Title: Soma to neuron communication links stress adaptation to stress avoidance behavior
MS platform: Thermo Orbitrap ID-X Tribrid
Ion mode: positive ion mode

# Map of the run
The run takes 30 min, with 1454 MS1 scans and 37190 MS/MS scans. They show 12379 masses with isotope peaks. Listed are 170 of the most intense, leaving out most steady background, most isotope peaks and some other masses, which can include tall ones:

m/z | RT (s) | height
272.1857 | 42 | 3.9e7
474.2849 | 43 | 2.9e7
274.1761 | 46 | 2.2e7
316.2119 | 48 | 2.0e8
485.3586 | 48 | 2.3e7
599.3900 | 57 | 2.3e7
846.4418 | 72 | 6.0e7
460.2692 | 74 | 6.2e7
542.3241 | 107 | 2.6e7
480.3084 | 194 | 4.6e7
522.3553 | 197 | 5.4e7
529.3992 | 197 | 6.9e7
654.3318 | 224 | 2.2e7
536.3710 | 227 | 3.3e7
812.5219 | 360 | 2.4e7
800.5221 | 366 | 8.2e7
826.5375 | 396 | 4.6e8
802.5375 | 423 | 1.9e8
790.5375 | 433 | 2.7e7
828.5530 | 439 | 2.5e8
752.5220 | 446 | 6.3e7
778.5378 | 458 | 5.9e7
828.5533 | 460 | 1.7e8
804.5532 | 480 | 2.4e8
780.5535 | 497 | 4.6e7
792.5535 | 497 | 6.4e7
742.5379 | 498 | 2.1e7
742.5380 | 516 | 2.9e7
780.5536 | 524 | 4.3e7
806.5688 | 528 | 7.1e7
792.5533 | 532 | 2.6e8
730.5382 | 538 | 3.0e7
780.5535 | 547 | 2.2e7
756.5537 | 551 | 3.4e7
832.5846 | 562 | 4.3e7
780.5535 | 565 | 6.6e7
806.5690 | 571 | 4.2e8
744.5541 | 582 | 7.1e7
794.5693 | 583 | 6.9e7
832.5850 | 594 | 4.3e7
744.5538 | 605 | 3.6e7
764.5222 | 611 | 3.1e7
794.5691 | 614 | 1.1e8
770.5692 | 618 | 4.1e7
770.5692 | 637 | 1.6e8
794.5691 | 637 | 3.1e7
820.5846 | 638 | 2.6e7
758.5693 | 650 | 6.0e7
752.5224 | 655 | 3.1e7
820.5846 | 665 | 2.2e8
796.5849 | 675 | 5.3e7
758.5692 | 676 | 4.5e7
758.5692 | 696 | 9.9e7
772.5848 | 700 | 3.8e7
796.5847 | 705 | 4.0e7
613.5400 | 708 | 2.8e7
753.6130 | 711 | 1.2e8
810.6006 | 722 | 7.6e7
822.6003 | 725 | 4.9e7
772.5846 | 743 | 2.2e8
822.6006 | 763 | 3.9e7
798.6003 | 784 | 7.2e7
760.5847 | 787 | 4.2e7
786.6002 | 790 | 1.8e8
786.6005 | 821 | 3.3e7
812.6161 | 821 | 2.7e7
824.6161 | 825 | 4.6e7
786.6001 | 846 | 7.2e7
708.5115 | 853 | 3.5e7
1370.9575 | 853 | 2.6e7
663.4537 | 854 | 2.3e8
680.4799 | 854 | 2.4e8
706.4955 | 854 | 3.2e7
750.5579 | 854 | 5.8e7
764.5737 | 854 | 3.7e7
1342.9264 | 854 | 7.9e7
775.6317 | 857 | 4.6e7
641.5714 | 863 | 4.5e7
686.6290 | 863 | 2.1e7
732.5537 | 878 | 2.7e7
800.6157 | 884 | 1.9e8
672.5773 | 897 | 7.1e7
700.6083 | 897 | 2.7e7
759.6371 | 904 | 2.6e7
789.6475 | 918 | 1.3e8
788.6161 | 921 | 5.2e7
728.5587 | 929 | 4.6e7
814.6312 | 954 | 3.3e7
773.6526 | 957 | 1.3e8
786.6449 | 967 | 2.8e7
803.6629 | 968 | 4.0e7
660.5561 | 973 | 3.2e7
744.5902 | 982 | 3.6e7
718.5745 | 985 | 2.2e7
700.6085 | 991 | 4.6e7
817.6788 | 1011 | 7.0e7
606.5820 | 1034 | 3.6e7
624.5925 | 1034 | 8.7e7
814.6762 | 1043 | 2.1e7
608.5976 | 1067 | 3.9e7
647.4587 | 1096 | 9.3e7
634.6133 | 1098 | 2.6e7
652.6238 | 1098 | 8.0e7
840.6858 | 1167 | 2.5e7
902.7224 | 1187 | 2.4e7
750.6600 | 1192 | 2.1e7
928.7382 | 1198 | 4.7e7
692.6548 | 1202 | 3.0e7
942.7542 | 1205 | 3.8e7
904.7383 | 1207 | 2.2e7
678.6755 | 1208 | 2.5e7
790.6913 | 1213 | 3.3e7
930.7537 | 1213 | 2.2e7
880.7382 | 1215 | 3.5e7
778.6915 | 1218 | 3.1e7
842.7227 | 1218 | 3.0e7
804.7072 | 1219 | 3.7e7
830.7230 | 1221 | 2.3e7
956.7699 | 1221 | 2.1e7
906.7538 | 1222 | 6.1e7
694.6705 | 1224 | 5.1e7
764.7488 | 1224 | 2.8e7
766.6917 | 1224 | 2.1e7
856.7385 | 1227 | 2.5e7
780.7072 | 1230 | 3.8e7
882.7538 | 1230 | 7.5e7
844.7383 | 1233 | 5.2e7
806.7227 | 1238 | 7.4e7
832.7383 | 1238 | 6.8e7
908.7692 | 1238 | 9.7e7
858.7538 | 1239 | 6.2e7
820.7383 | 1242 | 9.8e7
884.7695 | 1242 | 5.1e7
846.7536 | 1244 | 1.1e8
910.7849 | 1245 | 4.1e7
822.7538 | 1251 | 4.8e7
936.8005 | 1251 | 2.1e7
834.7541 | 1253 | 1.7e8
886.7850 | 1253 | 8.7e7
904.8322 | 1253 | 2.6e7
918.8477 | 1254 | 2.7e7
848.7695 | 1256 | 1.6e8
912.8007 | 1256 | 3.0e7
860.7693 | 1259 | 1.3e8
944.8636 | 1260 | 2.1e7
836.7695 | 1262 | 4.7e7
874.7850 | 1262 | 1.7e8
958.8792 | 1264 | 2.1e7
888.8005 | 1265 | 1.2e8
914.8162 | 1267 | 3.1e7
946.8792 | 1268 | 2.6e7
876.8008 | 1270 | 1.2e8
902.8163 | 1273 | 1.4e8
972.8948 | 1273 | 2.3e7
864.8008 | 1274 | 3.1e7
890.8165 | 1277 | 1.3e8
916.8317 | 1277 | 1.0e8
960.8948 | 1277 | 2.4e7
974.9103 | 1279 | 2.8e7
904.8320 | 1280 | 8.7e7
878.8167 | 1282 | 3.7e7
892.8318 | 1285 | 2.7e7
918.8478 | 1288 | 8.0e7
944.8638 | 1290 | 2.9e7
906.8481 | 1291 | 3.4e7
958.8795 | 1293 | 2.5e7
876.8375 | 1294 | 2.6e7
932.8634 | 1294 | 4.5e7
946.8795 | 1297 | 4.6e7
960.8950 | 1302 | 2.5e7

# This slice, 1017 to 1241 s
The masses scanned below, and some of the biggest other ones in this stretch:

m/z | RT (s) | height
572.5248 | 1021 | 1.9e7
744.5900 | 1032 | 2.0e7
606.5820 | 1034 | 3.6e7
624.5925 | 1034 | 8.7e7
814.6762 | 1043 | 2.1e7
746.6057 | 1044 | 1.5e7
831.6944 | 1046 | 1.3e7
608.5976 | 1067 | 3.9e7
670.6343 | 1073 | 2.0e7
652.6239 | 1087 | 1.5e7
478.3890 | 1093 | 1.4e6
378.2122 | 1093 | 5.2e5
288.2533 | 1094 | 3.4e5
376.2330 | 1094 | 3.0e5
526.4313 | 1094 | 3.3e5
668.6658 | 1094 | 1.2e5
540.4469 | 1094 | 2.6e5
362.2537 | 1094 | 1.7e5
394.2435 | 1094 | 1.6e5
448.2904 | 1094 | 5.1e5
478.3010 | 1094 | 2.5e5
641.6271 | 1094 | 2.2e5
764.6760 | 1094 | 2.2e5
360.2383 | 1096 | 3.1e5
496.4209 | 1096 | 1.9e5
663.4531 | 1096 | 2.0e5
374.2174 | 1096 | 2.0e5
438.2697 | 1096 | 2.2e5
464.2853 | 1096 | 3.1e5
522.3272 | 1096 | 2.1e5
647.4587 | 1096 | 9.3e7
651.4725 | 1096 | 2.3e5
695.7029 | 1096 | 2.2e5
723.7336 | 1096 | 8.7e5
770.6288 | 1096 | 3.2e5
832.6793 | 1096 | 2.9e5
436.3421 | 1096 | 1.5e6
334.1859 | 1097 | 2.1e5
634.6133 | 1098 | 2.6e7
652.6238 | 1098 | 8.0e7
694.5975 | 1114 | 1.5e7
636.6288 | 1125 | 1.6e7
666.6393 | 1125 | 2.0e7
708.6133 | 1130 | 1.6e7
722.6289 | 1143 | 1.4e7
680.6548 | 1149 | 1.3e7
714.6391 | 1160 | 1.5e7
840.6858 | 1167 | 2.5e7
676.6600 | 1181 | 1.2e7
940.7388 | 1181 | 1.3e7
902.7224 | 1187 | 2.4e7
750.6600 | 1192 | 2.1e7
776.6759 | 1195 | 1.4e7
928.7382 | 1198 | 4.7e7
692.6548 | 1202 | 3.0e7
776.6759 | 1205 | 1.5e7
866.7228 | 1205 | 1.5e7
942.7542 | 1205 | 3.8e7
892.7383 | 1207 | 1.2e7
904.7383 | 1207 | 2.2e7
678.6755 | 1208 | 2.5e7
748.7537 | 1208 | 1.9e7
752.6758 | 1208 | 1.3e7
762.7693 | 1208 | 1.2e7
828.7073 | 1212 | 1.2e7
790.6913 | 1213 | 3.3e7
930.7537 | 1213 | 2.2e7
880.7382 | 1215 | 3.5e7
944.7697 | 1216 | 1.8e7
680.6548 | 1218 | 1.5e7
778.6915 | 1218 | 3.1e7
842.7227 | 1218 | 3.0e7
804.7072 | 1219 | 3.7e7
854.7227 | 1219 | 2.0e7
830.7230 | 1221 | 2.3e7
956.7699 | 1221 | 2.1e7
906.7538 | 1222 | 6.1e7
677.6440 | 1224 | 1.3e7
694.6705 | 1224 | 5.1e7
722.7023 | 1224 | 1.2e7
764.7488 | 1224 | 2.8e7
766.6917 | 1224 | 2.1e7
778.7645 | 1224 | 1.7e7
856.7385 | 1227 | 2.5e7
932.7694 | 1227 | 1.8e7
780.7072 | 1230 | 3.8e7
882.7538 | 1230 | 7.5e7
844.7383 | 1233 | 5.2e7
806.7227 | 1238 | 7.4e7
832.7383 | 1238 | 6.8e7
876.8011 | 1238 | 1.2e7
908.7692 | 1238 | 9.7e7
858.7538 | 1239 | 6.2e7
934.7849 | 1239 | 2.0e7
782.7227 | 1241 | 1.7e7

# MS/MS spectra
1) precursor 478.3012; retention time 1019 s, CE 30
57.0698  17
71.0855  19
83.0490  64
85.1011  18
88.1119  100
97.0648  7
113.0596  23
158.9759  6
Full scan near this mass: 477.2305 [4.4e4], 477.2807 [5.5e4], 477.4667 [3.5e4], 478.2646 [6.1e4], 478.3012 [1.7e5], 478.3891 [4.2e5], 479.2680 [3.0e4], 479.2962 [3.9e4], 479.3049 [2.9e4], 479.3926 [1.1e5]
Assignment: Ranked ion formulas (unconfirmed): C23H44NO9+, score 0.92. Under C23H44NO9+: assigned product ions: 113.0596 C6H9O2+, 97.0648 C6H9O+, 85.1011 C6H13+, 83.0490 C5H7O+, 71.0855 C5H11+, 57.0698 C4H9+. The spectrum may be mixed.

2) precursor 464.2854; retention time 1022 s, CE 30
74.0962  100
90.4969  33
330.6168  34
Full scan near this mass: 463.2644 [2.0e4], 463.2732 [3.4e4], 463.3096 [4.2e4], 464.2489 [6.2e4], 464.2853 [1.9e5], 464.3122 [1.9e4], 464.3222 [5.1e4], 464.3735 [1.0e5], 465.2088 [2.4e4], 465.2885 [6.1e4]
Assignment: Best ion formula, uncertain: C22H42NO9+. Another ion of the same compound would help confirm this. The spectrum may be mixed.
Peak assignments: 74.0962 = C4H12N+

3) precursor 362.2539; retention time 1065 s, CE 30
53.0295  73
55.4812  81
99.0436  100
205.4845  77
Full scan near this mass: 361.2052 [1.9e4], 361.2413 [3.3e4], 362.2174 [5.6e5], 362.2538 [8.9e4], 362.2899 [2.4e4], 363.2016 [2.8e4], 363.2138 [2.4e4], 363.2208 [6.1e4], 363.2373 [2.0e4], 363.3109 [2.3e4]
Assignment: Best ion formula, uncertain: C18H36NO6+. A better scan would help confirm this. Some main peaks are unassigned, so the spectrum may be mixed. The spectrum may be mixed.

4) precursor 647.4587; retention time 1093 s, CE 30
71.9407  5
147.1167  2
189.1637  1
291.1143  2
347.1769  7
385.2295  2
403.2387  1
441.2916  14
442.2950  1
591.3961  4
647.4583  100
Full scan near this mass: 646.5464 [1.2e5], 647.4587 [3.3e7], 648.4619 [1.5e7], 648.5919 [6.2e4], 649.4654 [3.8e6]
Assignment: Tentatively Irgafos 168, CC(C)(C)c1ccc(OP(Oc2ccc(C(C)(C)C)cc2C(C)(C)C)Oc2ccc(C(C)(C)C)cc2C(C)(C)C)c(C(C)(C)C)c1 (C42H63O3P, [M+H]+). Likely class: Benzene and substituted derivatives.
Peak assignments: 147.1167 = C11H15+; 189.1637 = C14H21+; 291.1143 = C16H20O3P+; 347.1769 = C20H28O3P+; 403.2387 = C24H36O3P+; 591.3961 = C38H56O3P+; 647.4583 = precursor
Structure candidates for C42H63O3P [M+H]+, most likely first: Irgafos 168, CC(C)(C)c1ccc(OP(Oc2ccc(C(C)(C)C)cc2C(C)(C)C)Oc2ccc(C(C)(C)C)cc2C(C)(C)C)c(C(C)(C)C)c1, p=61%; tris(3,5-ditert-butylphenyl) phosphite, CC(C)(C)c1cc(OP(Oc2cc(C(C)(C)C)cc(C(C)(C)C)c2)Oc2cc(C(C)(C)C)cc(C(C)(C)C)c2)cc(C(C)(C)C)c1, p=4%; other, p=35%

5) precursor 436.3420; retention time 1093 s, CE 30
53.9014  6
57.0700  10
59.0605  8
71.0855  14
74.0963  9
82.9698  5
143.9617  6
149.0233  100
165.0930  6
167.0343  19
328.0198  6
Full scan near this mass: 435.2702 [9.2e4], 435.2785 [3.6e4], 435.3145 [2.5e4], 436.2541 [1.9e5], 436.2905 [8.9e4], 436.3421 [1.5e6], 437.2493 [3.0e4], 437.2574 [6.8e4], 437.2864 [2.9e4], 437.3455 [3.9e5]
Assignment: Ion C26H46NO4+, likely [M+NH4]+ of C26H42O4; structure open. Likely class: Benzene and substituted derivatives.
Peak assignments: 57.0700 = C4H9+; 71.0855 = C5H11+; 149.0233 = C8H5O3+; 167.0343 = C8H7O4+
Structure candidates for C26H42O4 [M+NH4]+, most likely first: Dinonyl phthalate, CCCCCCCCCOC(=O)c1ccccc1C(=O)OCCCCCCCCC, p=11%; Octyl decyl phthalate, CCCCCCCCCCOC(=O)c1ccccc1C(=O)OCCCCCCCC, p=5%; 1-O-heptyl 2-O-undecyl benzene-1,2-dicarboxylate, CCCCCCCCCCCOC(=O)c1ccccc1C(=O)OCCCCCCC, p=4%; bis(2-ethylheptyl) benzene-1,2-dicarboxylate, CCCCCC(CC)COC(=O)c1ccccc1C(=O)OCC(CC)CCCCC, p=3%; other, p=77%

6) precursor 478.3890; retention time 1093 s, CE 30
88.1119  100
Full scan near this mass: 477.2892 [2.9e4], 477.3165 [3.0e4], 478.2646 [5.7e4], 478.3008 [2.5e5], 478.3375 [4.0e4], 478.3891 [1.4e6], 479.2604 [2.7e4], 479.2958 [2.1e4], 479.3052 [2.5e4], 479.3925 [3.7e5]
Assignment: Best ion formula, uncertain: C29H52NO4+.
Peak assignments: 88.1119 = C5H14N+

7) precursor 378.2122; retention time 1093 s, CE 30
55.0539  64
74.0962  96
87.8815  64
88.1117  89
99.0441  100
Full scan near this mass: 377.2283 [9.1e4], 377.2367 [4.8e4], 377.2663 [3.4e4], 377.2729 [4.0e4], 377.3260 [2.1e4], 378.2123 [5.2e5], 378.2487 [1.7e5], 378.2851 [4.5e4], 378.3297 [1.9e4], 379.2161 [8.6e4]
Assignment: Best ion formula, uncertain: C17H32NO8+.
Peak assignments: 55.0539 = C4H7+; 74.0962 = C4H12N+; 88.1117 = C5H14N+; 99.0441 = C5H7O2+

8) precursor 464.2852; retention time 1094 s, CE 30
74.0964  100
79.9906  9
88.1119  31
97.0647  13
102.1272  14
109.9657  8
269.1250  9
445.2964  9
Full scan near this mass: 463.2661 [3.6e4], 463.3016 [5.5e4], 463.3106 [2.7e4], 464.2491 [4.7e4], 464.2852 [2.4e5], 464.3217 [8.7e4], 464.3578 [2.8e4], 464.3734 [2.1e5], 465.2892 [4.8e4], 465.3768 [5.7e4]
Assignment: Best ion formula, uncertain: C22H42NO9+. Another ion of the same compound would help confirm this. The spectrum may be mixed.
Peak assignments: 74.0964 = C4H12N+; 88.1119 = C5H14N+; 97.0647 = C6H9O+; 102.1272 = C6H16N+

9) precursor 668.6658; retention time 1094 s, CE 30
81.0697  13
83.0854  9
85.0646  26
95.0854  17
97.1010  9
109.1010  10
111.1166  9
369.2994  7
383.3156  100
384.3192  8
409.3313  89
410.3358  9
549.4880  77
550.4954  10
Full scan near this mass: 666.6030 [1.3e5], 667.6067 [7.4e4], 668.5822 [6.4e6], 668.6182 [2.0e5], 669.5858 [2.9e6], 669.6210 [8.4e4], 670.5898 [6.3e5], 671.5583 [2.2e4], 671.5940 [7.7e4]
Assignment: By mass alone: 111.1166 C8H15+, 109.1010 C8H13+, 97.1010 C7H13+, 95.0854 C7H11+, 85.0646 C5H9O+, 83.0854 C6H11+, 81.0697 C6H9+. The spectrum may be mixed.

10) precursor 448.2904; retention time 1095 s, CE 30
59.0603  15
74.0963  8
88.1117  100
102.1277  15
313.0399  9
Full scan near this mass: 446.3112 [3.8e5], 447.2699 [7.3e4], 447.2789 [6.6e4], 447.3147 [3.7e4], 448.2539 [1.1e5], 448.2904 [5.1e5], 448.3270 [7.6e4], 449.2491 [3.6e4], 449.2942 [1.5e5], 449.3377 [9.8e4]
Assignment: By mass alone: 102.1277 C6H16N+, 88.1117 C5H14N+, 74.0963 C4H12N+, 59.0603 C2H7N2+.

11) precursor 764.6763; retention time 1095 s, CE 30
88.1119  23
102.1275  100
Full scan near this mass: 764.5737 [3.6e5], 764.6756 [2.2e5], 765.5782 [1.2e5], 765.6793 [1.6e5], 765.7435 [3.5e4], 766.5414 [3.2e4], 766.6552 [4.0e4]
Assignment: Best ion formula, uncertain: C47H90NO6+. The spectrum may be mixed.

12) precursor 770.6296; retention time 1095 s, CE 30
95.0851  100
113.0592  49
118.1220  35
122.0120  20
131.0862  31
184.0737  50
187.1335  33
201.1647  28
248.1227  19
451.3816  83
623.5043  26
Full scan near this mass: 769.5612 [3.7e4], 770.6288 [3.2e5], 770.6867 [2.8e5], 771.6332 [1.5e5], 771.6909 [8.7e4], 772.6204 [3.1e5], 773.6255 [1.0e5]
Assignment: By mass alone: 118.1220 C6H16NO+, 113.0592 C6H9O2+, 95.0851 C7H11+.

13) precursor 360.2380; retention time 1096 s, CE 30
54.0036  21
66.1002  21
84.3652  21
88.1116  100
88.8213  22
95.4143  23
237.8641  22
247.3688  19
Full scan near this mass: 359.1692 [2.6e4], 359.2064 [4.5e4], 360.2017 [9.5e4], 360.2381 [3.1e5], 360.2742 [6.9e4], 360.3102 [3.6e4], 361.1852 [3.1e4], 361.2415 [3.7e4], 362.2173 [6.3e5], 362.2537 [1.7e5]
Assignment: Best ion formula, uncertain: C18H34NO6+. Some main peaks are unassigned, so the spectrum may be mixed.

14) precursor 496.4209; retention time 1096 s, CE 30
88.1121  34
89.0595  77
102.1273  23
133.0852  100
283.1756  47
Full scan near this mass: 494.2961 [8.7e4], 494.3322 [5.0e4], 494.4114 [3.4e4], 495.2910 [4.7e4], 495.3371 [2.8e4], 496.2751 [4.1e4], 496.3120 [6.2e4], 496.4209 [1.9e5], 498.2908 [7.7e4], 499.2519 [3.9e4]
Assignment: Best ion formula, uncertain: C26H58NO7+.
Peak assignments: 283.1756 = C12H27O7+

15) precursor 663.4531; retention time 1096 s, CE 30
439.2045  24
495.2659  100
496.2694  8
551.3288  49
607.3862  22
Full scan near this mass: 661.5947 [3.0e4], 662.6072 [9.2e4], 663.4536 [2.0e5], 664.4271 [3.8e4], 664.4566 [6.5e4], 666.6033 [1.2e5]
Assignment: [M+H]+ of C42H63O4P, probably Tris(2,4-di-tert-butylphenyl)phosphate, CC(C)(C)c1ccc(OP(=O)(Oc2ccc(C(C)(C)C)cc2C(C)(C)C)Oc2ccc(C(C)(C)C)cc2C(C)(C)C)c(C(C)(C)C)c1. Likely class: Organic phosphoric acids and derivatives.
Peak assignments: 495.2659 = C30H40O4P+; 551.3288 = C34H48O4P+
Structure candidates for C42H63O4P [M+H]+, most likely first: Tris(2,4-di-tert-butylphenyl)phosphate, CC(C)(C)c1ccc(OP(=O)(Oc2ccc(C(C)(C)C)cc2C(C)(C)C)Oc2ccc(C(C)(C)C)cc2C(C)(C)C)c(C(C)(C)C)c1, p=82%; other, p=18%

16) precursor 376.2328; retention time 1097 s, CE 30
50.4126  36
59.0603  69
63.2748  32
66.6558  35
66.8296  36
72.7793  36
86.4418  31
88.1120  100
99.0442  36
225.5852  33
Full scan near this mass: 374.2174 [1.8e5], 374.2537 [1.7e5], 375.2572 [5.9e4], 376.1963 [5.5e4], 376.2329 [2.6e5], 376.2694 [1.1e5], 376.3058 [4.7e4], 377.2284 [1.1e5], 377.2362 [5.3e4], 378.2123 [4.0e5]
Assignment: Best ion formula, uncertain: C18H34NO7+. Another ion of the same compound would help confirm this. Some main peaks are unassigned, so the spectrum may be mixed.

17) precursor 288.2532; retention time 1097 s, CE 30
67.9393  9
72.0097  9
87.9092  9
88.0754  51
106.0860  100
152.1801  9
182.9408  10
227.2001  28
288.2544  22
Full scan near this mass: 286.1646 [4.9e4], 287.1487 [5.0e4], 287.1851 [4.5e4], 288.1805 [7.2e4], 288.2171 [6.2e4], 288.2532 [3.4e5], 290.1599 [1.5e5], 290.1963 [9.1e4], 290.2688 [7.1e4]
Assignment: [M+H]+ of C16H33NO3: Lauryl diethanolamide, CCCCCCCCCCCC(=O)N(CCO)CCO, or an isomer much like it. Likely class: Fatty Acyls.
Peak assignments: 88.0754 = C4H10NO+; 106.0860 = C4H12NO2+; 227.2001 = C14H27O2+; 288.2544 = precursor
Structure candidates for C16H33NO3 [M+H]+, most likely first: Lauryl diethanolamide, CCCCCCCCCCCC(=O)N(CCO)CCO, p=16%; other, p=84%

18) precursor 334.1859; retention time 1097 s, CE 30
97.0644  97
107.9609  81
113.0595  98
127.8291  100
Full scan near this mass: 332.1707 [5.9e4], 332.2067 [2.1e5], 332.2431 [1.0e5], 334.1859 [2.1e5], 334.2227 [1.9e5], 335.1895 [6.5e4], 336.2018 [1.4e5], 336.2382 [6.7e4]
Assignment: Ion formula C15H28NO7+; adduct and structure open. A better scan would help confirm this.
Peak assignments: 97.0644 = C6H9O+; 113.0595 = C6H9O2+

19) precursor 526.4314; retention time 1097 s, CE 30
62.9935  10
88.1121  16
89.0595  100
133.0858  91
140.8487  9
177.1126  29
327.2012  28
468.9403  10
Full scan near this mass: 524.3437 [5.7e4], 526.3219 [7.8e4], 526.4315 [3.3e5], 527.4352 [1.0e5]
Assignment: Ion C27H60NO8+, likely [M+NH4]+ of C27H56O8; structure open. Likely class: Organooxygen compounds.
Peak assignments: 327.2012 = C14H31O8+
Structure candidates for C27H56O8 [M+NH4]+, most likely first: CCCCCCCCCCCCCOCCOCCOCCOCCOCCOCCOCCO, p=19%; CCCCCCCCCCCC(C)OCCOCCOCCOCCOCCOCCOCCO (in silico), p=10%; other, p=71%

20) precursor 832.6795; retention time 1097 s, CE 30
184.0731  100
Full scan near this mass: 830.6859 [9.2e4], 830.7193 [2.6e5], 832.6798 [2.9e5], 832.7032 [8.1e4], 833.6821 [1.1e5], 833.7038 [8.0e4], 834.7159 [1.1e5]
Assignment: PC 39:0, C47H94NO8P, [M+H]+; phosphatidylcholine by its class-specific fragments.
Peak assignments: 184.0731 = C5H15NO4P+

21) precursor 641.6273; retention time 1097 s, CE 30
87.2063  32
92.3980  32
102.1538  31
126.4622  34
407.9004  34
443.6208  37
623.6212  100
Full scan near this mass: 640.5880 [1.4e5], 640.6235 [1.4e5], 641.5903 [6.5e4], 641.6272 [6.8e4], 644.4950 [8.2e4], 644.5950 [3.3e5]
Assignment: Best ion formula, uncertain: C40H82NO4+. What was isolated is the M+1 isotope of that ion.

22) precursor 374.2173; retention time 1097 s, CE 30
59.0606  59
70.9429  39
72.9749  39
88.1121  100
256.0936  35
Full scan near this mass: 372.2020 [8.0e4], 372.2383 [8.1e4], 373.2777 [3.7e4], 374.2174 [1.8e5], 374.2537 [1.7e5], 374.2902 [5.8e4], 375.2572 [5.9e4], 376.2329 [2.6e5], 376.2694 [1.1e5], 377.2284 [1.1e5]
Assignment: Best ion formula, uncertain: C18H32NO7+. A better scan would help confirm this. Some main peaks are unassigned, so the spectrum may be mixed. The spectrum may be mixed.

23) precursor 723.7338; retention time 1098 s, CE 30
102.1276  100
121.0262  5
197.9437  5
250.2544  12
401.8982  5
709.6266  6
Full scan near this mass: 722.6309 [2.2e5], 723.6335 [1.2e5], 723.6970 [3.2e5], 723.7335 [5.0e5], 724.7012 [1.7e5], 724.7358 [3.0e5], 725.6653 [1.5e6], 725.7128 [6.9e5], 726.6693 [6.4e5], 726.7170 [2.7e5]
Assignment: By mass alone: 102.1276 C6H16N+. Ranked ion formulas (unconfirmed): C46H95N2O3+, score 0.27.

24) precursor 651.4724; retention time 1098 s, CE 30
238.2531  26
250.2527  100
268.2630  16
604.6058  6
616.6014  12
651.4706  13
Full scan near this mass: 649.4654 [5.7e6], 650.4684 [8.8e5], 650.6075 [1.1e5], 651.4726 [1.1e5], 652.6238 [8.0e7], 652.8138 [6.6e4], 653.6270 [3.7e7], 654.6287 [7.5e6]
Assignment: Ranked ion formulas (unconfirmed): C40H63N2O5+, score 0.12.

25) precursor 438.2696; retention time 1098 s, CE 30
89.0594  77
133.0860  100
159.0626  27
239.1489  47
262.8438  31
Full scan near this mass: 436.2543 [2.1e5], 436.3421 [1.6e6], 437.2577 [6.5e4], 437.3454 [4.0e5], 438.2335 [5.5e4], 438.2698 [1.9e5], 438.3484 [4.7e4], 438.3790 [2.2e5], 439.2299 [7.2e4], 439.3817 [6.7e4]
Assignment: Best ion formula, uncertain: C20H40NO9+. Another ion of the same compound would help confirm this. The spectrum may be mixed.
Peak assignments: 89.0594 = C4H9O2+; 133.0860 = C6H13O3+; 239.1489 = C10H23O6+

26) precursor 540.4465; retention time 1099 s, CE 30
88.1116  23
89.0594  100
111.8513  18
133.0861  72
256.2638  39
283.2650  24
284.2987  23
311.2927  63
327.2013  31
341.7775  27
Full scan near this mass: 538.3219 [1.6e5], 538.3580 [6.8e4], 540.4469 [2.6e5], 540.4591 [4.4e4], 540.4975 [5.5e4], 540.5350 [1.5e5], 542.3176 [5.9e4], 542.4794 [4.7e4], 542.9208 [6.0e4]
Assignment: Ion formula C28H62NO8+; adduct and structure open. Likely class: Organooxygen compounds.
Peak assignments: 256.2638 = C16H34NO+; 327.2013 = C14H31O8+

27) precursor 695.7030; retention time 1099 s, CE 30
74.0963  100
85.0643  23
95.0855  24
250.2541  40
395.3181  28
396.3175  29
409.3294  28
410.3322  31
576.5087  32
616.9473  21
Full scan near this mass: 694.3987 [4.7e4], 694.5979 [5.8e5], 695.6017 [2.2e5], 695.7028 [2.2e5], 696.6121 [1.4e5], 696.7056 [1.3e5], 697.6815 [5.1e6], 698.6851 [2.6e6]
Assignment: By mass alone: 95.0855 C7H11+, 85.0643 C5H9O+, 74.0963 C4H12N+. The spectrum may be mixed.

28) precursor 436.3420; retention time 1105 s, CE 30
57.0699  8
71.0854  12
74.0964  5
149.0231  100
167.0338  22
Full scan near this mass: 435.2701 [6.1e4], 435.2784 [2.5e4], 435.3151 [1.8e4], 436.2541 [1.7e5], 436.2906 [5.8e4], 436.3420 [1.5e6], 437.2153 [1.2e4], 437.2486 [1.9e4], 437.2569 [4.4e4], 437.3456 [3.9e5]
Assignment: Ion C26H46NO4+, likely [M+NH4]+ of C26H42O4; structure open. Likely class: Benzene and substituted derivatives.
Peak assignments: 57.0699 = C4H9+; 71.0854 = C5H11+; 149.0231 = C8H5O3+; 167.0338 = C8H7O4+

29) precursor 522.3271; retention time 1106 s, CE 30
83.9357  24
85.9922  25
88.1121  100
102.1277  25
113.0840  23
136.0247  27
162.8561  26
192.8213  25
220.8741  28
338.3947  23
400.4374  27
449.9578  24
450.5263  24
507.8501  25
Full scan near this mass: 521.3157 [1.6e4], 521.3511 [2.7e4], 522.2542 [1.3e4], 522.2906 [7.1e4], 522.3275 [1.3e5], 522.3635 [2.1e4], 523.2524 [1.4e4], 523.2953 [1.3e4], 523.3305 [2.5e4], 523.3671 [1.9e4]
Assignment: By mass alone: 102.1277 C6H16N+, 88.1121 C5H14N+.

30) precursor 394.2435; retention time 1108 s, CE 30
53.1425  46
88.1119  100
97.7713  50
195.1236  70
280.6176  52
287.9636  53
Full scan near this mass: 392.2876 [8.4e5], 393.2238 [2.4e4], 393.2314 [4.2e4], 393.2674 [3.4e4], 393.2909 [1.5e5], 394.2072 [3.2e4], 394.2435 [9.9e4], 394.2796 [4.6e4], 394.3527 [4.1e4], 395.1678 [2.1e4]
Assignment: Best ion formula, uncertain: C18H36NO8+. Another ion of the same compound would help confirm this. Some main peaks are unassigned, so the spectrum may be mixed. The spectrum may be mixed.

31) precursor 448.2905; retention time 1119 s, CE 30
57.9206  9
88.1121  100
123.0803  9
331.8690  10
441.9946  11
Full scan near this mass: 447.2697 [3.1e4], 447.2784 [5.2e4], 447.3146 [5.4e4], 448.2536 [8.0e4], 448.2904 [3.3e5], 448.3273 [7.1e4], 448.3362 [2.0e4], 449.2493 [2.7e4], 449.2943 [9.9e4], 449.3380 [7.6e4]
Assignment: By mass alone: 123.0803 C8H11O+, 88.1121 C5H14N+. Ranked ion formulas (unconfirmed): C22H42NO8+, score 0.55.

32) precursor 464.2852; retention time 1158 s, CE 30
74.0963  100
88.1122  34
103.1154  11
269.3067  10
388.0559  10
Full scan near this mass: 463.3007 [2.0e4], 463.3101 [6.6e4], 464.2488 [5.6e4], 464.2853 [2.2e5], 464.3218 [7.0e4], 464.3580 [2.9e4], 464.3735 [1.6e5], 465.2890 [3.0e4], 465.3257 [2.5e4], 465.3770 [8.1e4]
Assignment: Best ion formula, uncertain: C22H42NO9+. Another ion of the same compound would help confirm this. The spectrum may be mixed.
Peak assignments: 74.0963 = C4H12N+; 88.1122 = C5H14N+

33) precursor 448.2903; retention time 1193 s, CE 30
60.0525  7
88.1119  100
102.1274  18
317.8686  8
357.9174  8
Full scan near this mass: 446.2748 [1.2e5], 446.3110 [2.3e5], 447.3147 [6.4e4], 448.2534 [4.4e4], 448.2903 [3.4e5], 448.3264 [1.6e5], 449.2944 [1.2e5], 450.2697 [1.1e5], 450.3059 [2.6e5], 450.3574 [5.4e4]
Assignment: By mass alone: 102.1274 C6H16N+, 88.1119 C5H14N+. Ranked ion formulas (unconfirmed): C22H42NO8+, score 0.57.

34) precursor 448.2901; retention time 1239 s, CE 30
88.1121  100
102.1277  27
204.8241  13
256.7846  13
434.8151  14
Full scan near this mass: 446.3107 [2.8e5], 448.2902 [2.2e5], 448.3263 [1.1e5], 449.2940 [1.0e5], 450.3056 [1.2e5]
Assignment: By mass alone: 102.1277 C6H16N+, 88.1121 C5H14N+. Ranked ion formulas (unconfirmed): C22H42NO8+, score 0.56.

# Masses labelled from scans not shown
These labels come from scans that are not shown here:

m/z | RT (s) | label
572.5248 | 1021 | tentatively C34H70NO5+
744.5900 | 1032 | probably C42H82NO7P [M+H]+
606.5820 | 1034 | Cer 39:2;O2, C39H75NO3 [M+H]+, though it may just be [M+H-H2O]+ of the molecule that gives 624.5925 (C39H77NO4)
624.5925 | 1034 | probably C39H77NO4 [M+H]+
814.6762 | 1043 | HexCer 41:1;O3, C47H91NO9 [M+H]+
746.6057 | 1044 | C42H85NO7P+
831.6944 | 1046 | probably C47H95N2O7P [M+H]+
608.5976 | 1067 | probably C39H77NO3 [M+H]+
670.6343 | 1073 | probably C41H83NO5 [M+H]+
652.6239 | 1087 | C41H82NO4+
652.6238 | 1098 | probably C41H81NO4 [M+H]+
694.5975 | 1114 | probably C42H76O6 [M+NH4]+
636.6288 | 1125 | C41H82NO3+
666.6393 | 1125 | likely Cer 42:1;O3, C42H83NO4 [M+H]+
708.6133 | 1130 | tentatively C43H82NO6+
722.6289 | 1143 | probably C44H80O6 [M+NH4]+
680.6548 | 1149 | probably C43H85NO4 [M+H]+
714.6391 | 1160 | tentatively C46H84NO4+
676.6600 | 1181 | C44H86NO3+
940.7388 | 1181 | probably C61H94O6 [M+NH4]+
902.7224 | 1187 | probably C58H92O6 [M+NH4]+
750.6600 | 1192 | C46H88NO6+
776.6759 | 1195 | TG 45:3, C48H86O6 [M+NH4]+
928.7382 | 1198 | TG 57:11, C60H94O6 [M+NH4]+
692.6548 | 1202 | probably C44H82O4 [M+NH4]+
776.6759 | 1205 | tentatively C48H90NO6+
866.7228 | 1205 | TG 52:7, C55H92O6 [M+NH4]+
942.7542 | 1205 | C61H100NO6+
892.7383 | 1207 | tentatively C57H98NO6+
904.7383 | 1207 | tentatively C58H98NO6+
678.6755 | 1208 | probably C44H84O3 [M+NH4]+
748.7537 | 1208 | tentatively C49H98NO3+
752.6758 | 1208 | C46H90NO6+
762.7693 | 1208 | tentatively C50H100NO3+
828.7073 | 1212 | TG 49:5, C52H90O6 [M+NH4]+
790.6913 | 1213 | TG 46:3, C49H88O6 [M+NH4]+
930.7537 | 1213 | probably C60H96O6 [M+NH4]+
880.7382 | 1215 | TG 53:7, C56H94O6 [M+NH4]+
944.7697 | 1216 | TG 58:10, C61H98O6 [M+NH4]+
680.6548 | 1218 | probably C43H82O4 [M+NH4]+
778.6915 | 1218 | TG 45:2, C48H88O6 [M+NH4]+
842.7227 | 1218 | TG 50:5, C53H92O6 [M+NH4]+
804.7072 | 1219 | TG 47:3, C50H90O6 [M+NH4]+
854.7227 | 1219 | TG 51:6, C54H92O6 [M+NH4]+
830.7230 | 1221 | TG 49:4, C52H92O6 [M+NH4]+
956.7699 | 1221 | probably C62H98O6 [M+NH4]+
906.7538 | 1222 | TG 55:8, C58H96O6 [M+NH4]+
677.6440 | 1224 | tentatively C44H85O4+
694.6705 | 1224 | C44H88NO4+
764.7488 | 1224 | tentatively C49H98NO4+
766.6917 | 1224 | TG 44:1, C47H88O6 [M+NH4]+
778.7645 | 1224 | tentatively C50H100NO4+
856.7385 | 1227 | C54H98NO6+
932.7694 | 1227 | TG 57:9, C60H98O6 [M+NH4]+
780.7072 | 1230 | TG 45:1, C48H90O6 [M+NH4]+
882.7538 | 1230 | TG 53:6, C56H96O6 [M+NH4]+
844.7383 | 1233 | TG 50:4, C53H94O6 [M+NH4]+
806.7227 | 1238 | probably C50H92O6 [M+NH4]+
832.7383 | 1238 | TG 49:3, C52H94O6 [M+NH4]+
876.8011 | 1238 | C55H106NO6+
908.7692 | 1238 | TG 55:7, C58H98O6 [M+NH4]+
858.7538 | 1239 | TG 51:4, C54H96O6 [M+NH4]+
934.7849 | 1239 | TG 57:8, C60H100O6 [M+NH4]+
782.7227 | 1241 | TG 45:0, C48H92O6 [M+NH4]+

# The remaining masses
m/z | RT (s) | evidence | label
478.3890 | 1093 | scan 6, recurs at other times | tentatively C29H52NO4+ (perhaps background, or a peak's tail)
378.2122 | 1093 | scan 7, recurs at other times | tentatively C17H32NO8+ (perhaps background, or a peak's tail)
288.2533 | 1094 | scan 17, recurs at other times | Lauryl diethanolamide or an isomer, C16H33NO3 [M+H]+, usually a lab contaminant (perhaps background, or a peak's tail)
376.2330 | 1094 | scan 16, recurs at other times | tentatively C18H34NO7+ (the spectrum may be mixed) (perhaps background, or a peak's tail)
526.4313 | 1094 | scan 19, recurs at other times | probably C27H56O8 [M+NH4]+ (perhaps background, or a peak's tail)
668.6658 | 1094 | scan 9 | unassigned
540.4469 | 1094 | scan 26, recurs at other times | C28H62NO8+ (perhaps background, or a peak's tail)
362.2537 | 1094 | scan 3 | tentatively C18H36NO6+ (the spectrum may be mixed)
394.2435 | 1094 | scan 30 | tentatively C18H36NO8+ (the spectrum may be mixed)
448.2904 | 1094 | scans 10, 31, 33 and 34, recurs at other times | unassigned (perhaps background, or a peak's tail)
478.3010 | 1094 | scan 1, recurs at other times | unassigned (perhaps background, or a peak's tail)
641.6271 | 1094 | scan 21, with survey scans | probably an isotope peak of 640.6235
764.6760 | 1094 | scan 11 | tentatively C47H90NO6+ (the spectrum may be mixed)
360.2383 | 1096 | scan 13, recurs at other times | tentatively C18H34NO6+ (the spectrum may be mixed) (perhaps background, or a peak's tail)
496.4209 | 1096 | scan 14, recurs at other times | tentatively C26H58NO7+ (perhaps background, or a peak's tail)
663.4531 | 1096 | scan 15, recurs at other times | likely Tris(2,4-di-tert-butylphenyl)phosphate, C42H63O4P [M+H]+, usually a lab contaminant (perhaps background, or a peak's tail)
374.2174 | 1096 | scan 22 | tentatively C18H32NO7+ (the spectrum may be mixed)
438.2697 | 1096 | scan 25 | tentatively C20H40NO9+ (the spectrum may be mixed)
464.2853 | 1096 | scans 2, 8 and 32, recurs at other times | tentatively C22H42NO9+ (the spectrum may be mixed) (perhaps background, or a peak's tail)
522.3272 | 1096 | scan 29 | unassigned
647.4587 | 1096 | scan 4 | tentatively Irgafos 168, C42H63O3P [M+H]+, usually a lab contaminant
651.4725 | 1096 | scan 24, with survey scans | probably an isotope peak of 647.4587
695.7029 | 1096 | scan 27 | unassigned
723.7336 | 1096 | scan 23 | unassigned
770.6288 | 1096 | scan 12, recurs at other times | unassigned (perhaps background, or a peak's tail)
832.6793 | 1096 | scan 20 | PC 39:0, C47H94NO8P [M+H]+
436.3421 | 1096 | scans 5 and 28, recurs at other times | probably C26H42O4 [M+NH4]+ (perhaps background, or a peak's tail)
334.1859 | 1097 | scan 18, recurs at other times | probably C15H28NO7+ (perhaps background, or a peak's tail)
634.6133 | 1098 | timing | probably [M+H-H2O]+ of the molecule that gives 652.6238 (C41H81NO4)
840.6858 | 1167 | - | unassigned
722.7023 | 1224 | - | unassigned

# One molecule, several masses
- At 1098 s, 2 masses probably come from one molecule, C41H81NO4: 652.6238 [M+H]+ and 634.6133 [M+H-H2O]+.